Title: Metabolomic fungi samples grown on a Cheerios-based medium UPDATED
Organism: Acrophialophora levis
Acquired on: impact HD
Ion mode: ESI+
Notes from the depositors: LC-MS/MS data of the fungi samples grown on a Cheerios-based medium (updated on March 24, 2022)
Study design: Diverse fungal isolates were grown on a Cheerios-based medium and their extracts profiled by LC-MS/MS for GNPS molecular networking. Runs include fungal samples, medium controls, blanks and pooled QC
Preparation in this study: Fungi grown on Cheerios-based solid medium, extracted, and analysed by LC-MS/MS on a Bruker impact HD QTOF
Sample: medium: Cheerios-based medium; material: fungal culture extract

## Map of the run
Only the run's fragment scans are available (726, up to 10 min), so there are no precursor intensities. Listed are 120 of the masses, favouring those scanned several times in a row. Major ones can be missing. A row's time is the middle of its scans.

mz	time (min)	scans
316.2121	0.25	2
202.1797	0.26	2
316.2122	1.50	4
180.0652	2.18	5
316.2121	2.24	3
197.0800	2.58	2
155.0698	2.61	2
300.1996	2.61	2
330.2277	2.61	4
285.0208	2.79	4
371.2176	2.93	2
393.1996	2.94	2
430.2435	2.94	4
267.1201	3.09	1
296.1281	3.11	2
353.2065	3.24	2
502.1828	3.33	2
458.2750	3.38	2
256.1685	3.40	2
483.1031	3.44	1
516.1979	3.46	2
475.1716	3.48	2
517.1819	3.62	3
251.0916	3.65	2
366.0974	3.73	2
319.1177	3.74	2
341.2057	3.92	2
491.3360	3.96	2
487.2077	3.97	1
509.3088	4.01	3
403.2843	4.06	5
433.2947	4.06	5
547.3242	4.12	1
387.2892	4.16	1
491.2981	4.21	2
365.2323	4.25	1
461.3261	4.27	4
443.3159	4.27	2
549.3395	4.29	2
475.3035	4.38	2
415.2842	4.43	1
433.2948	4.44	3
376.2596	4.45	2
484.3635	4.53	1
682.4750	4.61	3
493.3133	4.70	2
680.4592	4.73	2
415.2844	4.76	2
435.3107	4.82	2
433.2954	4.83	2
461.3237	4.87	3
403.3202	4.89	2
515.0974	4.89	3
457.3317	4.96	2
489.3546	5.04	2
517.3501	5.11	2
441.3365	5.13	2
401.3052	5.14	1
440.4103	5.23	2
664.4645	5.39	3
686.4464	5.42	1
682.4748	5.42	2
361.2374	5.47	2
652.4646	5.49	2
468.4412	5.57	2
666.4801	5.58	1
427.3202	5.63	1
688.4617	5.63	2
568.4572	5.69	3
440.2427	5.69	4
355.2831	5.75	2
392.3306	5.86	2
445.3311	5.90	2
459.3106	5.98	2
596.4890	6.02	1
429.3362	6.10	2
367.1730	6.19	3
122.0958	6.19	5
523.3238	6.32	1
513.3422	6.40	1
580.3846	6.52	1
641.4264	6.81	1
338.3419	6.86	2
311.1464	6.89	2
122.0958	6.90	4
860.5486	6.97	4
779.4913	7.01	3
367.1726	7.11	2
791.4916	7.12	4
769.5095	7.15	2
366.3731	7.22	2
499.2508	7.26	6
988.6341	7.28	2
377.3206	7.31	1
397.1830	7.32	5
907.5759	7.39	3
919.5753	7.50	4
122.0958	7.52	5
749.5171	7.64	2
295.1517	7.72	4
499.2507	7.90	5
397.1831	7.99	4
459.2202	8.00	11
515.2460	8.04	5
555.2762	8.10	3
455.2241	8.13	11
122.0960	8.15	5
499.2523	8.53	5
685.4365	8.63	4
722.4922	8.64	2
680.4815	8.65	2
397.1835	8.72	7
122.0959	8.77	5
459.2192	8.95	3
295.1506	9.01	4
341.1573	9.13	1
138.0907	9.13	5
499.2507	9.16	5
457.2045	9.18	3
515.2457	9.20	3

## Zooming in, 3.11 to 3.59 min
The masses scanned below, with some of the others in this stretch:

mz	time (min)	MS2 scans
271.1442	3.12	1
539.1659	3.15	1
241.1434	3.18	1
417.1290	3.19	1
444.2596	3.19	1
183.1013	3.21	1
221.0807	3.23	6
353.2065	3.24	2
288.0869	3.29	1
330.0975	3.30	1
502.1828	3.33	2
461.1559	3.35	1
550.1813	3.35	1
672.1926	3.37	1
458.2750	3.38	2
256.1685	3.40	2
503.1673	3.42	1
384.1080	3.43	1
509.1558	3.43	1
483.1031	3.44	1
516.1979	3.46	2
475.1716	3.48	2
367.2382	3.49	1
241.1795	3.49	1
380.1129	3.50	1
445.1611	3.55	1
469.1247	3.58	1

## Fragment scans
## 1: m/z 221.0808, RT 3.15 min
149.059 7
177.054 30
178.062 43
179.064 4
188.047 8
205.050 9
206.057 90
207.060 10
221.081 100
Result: [M+H]+ of C12H12O4. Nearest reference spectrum Eugenitin, COc1cc2oc(C)cc(=O)c2c(O)c1C; the fit is partial, so an isomer is as likely. (Organoheterocyclic compounds > Benzopyrans).
Assigned peaks:
- 149.059 = C9H9O2+
- 177.054 = C10H9O3+
- 178.062 = C10H10O3+•
- 206.057 = C11H10O4+•
- 221.081 = C12H13O4+ (precursor)

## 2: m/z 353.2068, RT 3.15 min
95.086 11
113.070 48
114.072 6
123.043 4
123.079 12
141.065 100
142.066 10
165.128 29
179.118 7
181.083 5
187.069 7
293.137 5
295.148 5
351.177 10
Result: By mass alone: 141.065 C6H9N2O2+, 113.070 C5H9N2O+. Tentative formulas, best first: C18H29N2O5+, score 0.25. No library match.

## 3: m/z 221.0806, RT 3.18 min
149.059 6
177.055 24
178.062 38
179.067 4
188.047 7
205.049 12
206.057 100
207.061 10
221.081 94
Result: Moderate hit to Eugenitin, c1c(OC)c(C)c(O)c2c(=O)cc(C)oc12; C12H12O4 as [M+H]+. The formula is firmer than the structure. Class: Organoheterocyclic compounds > Benzopyrans.
Assigned peaks:
- 149.059 = C9H9O2+
- 177.055 = C10H9O3+
- 178.062 = C10H10O3+•
- 205.049 = C11H9O4+
- 206.057 = C11H10O4+•
- 221.081 = C12H13O4+ (precursor)

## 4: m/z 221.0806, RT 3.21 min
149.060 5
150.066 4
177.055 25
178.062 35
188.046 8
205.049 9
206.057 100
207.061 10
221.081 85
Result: C12H12O4, [M+H]+: Eugenitin or an isomer (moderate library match). COc1cc2oc(C)cc(=O)c2c(O)c1C. (Benzopyrans).
Assigned peaks:
- 149.060 = C9H9O2+
- 177.055 = C10H9O3+
- 178.062 = C10H10O3+•
- 205.049 = C11H9O4+
- 206.057 = C11H10O4+•
- 221.081 = C12H13O4+ (precursor)

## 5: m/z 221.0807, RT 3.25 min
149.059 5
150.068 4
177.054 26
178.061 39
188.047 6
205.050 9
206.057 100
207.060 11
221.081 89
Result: Level 3: C12H12O4 | [M+H]+ | Eugenitin or isomer | COc1cc2oc(C)cc(=O)c2c(O)c1C. Belongs to Organoheterocyclic compounds > Benzopyrans.
Assigned peaks:
- 149.059 = C9H9O2+
- 177.054 = C10H9O3+
- 178.061 = C10H10O3+•
- 205.050 = C11H9O4+
- 206.057 = C11H10O4+•
- 221.081 = C12H13O4+ (precursor)

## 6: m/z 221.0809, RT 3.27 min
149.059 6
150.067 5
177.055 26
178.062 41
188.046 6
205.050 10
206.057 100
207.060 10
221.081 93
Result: Tentative: Eugenitin (C12H12O4, [M+H]+), COc1cc2oc(C)cc(=O)c2c(O)c1C, or a close isomer. Belongs to Benzopyrans.
Assigned peaks:
- 149.059 = C9H9O2+
- 177.055 = C10H9O3+
- 178.062 = C10H10O3+•
- 206.057 = C11H10O4+•
- 221.081 = C12H13O4+ (precursor)

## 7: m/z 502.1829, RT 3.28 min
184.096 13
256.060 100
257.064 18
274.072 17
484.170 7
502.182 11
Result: Best ion formula, uncertain: C27H29NNaO7+.
Assigned peaks:
- 184.096 = C9H14NO3+
- 256.060 = C14H10NO4+
- 484.170 = C27H27NNaO6+
- 502.182 = C27H29NNaO7+ (precursor)

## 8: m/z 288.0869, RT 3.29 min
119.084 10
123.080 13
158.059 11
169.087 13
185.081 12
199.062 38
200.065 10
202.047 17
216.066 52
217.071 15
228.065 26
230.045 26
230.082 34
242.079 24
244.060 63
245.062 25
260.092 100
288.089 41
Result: Best ion formula, uncertain: C15H14NO5+.

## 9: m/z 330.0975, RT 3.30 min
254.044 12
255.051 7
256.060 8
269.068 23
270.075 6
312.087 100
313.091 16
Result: Best ion formula, uncertain: C17H16NO6+.
Assigned peaks:
- 254.044 = C14H8NO4+
- 256.060 = C14H10NO4+
- 269.068 = C15H11NO4+•
- 270.075 = C15H12NO4+
- 312.087 = C17H14NO5+

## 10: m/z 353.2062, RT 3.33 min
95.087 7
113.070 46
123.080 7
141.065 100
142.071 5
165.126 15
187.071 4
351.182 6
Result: By mass alone: 141.065 C6H9N2O2+, 113.070 C5H9N2O+. Tentative formulas, best first: C18H29N2O5+, score 0.21. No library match.

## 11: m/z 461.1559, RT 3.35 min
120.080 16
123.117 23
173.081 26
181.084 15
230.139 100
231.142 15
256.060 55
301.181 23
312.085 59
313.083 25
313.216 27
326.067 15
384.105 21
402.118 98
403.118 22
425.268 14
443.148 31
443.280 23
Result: By mass alone: 123.117 C9H15+, 120.080 C8H10N+. Commonly read as 120.080 (phenylalanine immonium), though other structures fit. No formula scored well. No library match.

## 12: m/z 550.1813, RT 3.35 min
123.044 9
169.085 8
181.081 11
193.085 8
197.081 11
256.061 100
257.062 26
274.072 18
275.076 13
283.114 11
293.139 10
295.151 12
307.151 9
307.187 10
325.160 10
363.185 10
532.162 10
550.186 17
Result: No formula scored well. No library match.

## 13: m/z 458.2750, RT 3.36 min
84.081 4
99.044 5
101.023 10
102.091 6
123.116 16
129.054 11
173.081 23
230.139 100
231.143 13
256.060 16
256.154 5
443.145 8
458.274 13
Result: C23H40NO8+; most likely C23H39NO8 as [M+H]+. No structure assigned. Class: Carboxylic acids and derivatives.
Ranked candidates for C23H39NO8 [M+H]+:
- CCOC(=O)CCC(=O)OCCN1C(C)(C)CC(OC(=O)CCC(=O)OCC)CC1(C)C (in silico) 0.22
- other 0.78
Assigned peaks:
- 84.081 = C5H10N+
- 99.044 = C5H7O2+
- 101.023 = C4H5O3+
- 102.091 = C5H12NO+
- 123.116 = C9H15+
- 129.054 = C6H9O3+
- 173.081 = C8H13O4+
- 230.139 = C11H20NO4+
- 256.154 = C13H22NO4+
- 458.274 = C23H40NO8+ (precursor)

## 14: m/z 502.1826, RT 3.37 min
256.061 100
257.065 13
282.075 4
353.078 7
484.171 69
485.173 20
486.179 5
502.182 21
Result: Best ion formula, uncertain: C27H29NNaO7+.
Assigned peaks:
- 256.061 = C14H10NO4+
- 282.075 = C16H12NO4+
- 353.078 = C21H14NaO4+
- 484.171 = C27H27NNaO6+
- 502.182 = C27H29NNaO7+ (precursor)

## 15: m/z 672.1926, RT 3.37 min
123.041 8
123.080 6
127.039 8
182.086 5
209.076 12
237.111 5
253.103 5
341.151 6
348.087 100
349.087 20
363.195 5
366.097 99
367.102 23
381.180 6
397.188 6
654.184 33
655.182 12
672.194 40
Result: Best ion formula, uncertain: C32H34NO15+.
Assigned peaks:
- 127.039 = C6H7O3+
- 237.111 = C13H17O4+
- 341.151 = C24H21O2+
- 348.087 = C20H14NO5+
- 363.195 = C24H27O3+
- 366.097 = C20H16NO6+
- 672.194 = C32H34NO15+ (precursor)

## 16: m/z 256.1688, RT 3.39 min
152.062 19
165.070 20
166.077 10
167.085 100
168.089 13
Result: Ion formula C17H22NO+; adduct and structure open. Class: Benzene and substituted derivatives.
Assigned peaks:
- 152.062 = C12H8+•
- 167.085 = C13H11+

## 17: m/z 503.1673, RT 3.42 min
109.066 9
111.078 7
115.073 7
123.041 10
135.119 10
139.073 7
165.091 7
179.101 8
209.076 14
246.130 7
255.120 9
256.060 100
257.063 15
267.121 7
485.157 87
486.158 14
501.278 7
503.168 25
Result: Best ion formula, uncertain: C27H28NaO8+. Another ion of the same compound would help confirm this.

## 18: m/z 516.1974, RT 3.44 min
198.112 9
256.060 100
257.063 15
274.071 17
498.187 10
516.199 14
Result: Tentative formulas, best first: C25H30N3O9+, score 0.68. If right, neutral C25H29N3O9, [M+H]+. Under C25H30N3O9+: fragment formulas: 498.187 C25H28N3O8+, 274.071 C14H12NO5+, 256.060 C14H10NO4+, 198.112 C10H16NO3+. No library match.

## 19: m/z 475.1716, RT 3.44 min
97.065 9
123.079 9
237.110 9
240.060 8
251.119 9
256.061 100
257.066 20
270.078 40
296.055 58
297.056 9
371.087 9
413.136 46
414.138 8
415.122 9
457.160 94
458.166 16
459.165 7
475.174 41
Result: Neutral losses: H2O to 457.160. By mass alone: 97.065 C6H9O+. No formula scored well. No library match.

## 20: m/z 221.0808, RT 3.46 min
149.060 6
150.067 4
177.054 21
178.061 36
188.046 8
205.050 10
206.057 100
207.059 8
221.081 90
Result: [M+H]+ of C12H12O4. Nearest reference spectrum Eugenitin, COc1cc2oc(C)cc(=O)c2c(O)c1C; the fit is partial, so an isomer is as likely. Belongs to Organoheterocyclic compounds / Benzopyrans.
Assigned peaks:
- 149.060 = C9H9O2+
- 177.054 = C10H9O3+
- 178.061 = C10H10O3+•
- 206.057 = C11H10O4+•
- 221.081 = C12H13O4+ (precursor)

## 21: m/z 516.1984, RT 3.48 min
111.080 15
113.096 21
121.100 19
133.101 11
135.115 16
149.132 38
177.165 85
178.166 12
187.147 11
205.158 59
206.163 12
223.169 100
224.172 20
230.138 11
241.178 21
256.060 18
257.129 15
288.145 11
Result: By mass alone: 149.132 C11H17+, 133.101 C10H13+, 121.100 C9H13+, 113.096 C7H13O+, 111.080 C7H11O+. No formula scored well. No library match.

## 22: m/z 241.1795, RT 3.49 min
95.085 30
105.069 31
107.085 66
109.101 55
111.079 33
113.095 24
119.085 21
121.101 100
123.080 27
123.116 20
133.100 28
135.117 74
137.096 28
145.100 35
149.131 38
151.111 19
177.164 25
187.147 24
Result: Ion formula C14H25O3+; adduct and structure open.
Assigned peaks:
- 95.085 = C7H11+
- 105.069 = C8H9+
- 107.085 = C8H11+
- 109.101 = C8H13+
- 111.079 = C7H11O+
- 113.095 = C7H13O+
- 119.085 = C9H11+
- 121.101 = C9H13+
- 123.116 = C9H15+
- 135.117 = C10H15+
- 137.096 = C9H13O+
- 145.100 = C11H13+
- 149.131 = C11H17+
- 151.111 = C10H15O+
- 177.164 = C13H21+
- 187.147 = C14H19+

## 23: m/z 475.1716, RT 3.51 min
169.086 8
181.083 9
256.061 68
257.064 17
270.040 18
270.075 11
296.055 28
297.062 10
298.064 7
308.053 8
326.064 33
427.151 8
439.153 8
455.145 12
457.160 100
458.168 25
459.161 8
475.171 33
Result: Neutral losses: H2O to 457.160. By mass alone: 169.086 C9H13O3+. Tentative formulas, best first: C24H31N2O4S2+, score 0.16. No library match.

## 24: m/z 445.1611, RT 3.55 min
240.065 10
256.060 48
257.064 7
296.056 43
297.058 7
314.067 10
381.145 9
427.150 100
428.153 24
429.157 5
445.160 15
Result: Neutral losses: H2O to 427.150. Tentative formulas, best first: C22H25N2O8+, score 0.68. If right, neutral C22H24N2O8, [M+H]+. Under C22H25N2O8+: assigned product ions: 427.150 C22H23N2O7+, 381.145 C21H21N2O5+, 256.060 C14H10NO4+, 240.065 C14H10NO3+. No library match.

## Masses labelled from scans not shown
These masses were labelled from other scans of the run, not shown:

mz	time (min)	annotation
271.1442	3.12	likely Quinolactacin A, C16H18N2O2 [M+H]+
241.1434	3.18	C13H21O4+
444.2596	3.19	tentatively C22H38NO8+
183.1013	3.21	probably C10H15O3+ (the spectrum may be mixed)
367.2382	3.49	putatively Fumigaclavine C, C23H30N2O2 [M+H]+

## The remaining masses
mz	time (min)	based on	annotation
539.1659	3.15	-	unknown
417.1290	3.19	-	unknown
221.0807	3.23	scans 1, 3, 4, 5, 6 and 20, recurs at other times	tentatively Eugenitin or an isomer, C12H12O4 [M+H]+ (perhaps background, or a peak's tail)
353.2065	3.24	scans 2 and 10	unknown
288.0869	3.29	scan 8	tentatively C15H14NO5+
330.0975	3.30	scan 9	tentatively C17H16NO6+
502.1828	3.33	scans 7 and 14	tentatively C27H29NNaO7+
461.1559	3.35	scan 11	unknown
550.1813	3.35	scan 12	unknown
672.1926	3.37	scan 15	tentatively C32H34NO15+
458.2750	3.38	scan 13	probably C23H39NO8 [M+H]+
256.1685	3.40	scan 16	C17H22NO+
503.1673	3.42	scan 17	tentatively C27H28NaO8+
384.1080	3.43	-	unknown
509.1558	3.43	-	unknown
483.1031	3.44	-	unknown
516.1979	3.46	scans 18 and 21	unknown
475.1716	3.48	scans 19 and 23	unknown
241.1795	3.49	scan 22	C14H25O3+
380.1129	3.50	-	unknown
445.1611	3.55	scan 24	unknown
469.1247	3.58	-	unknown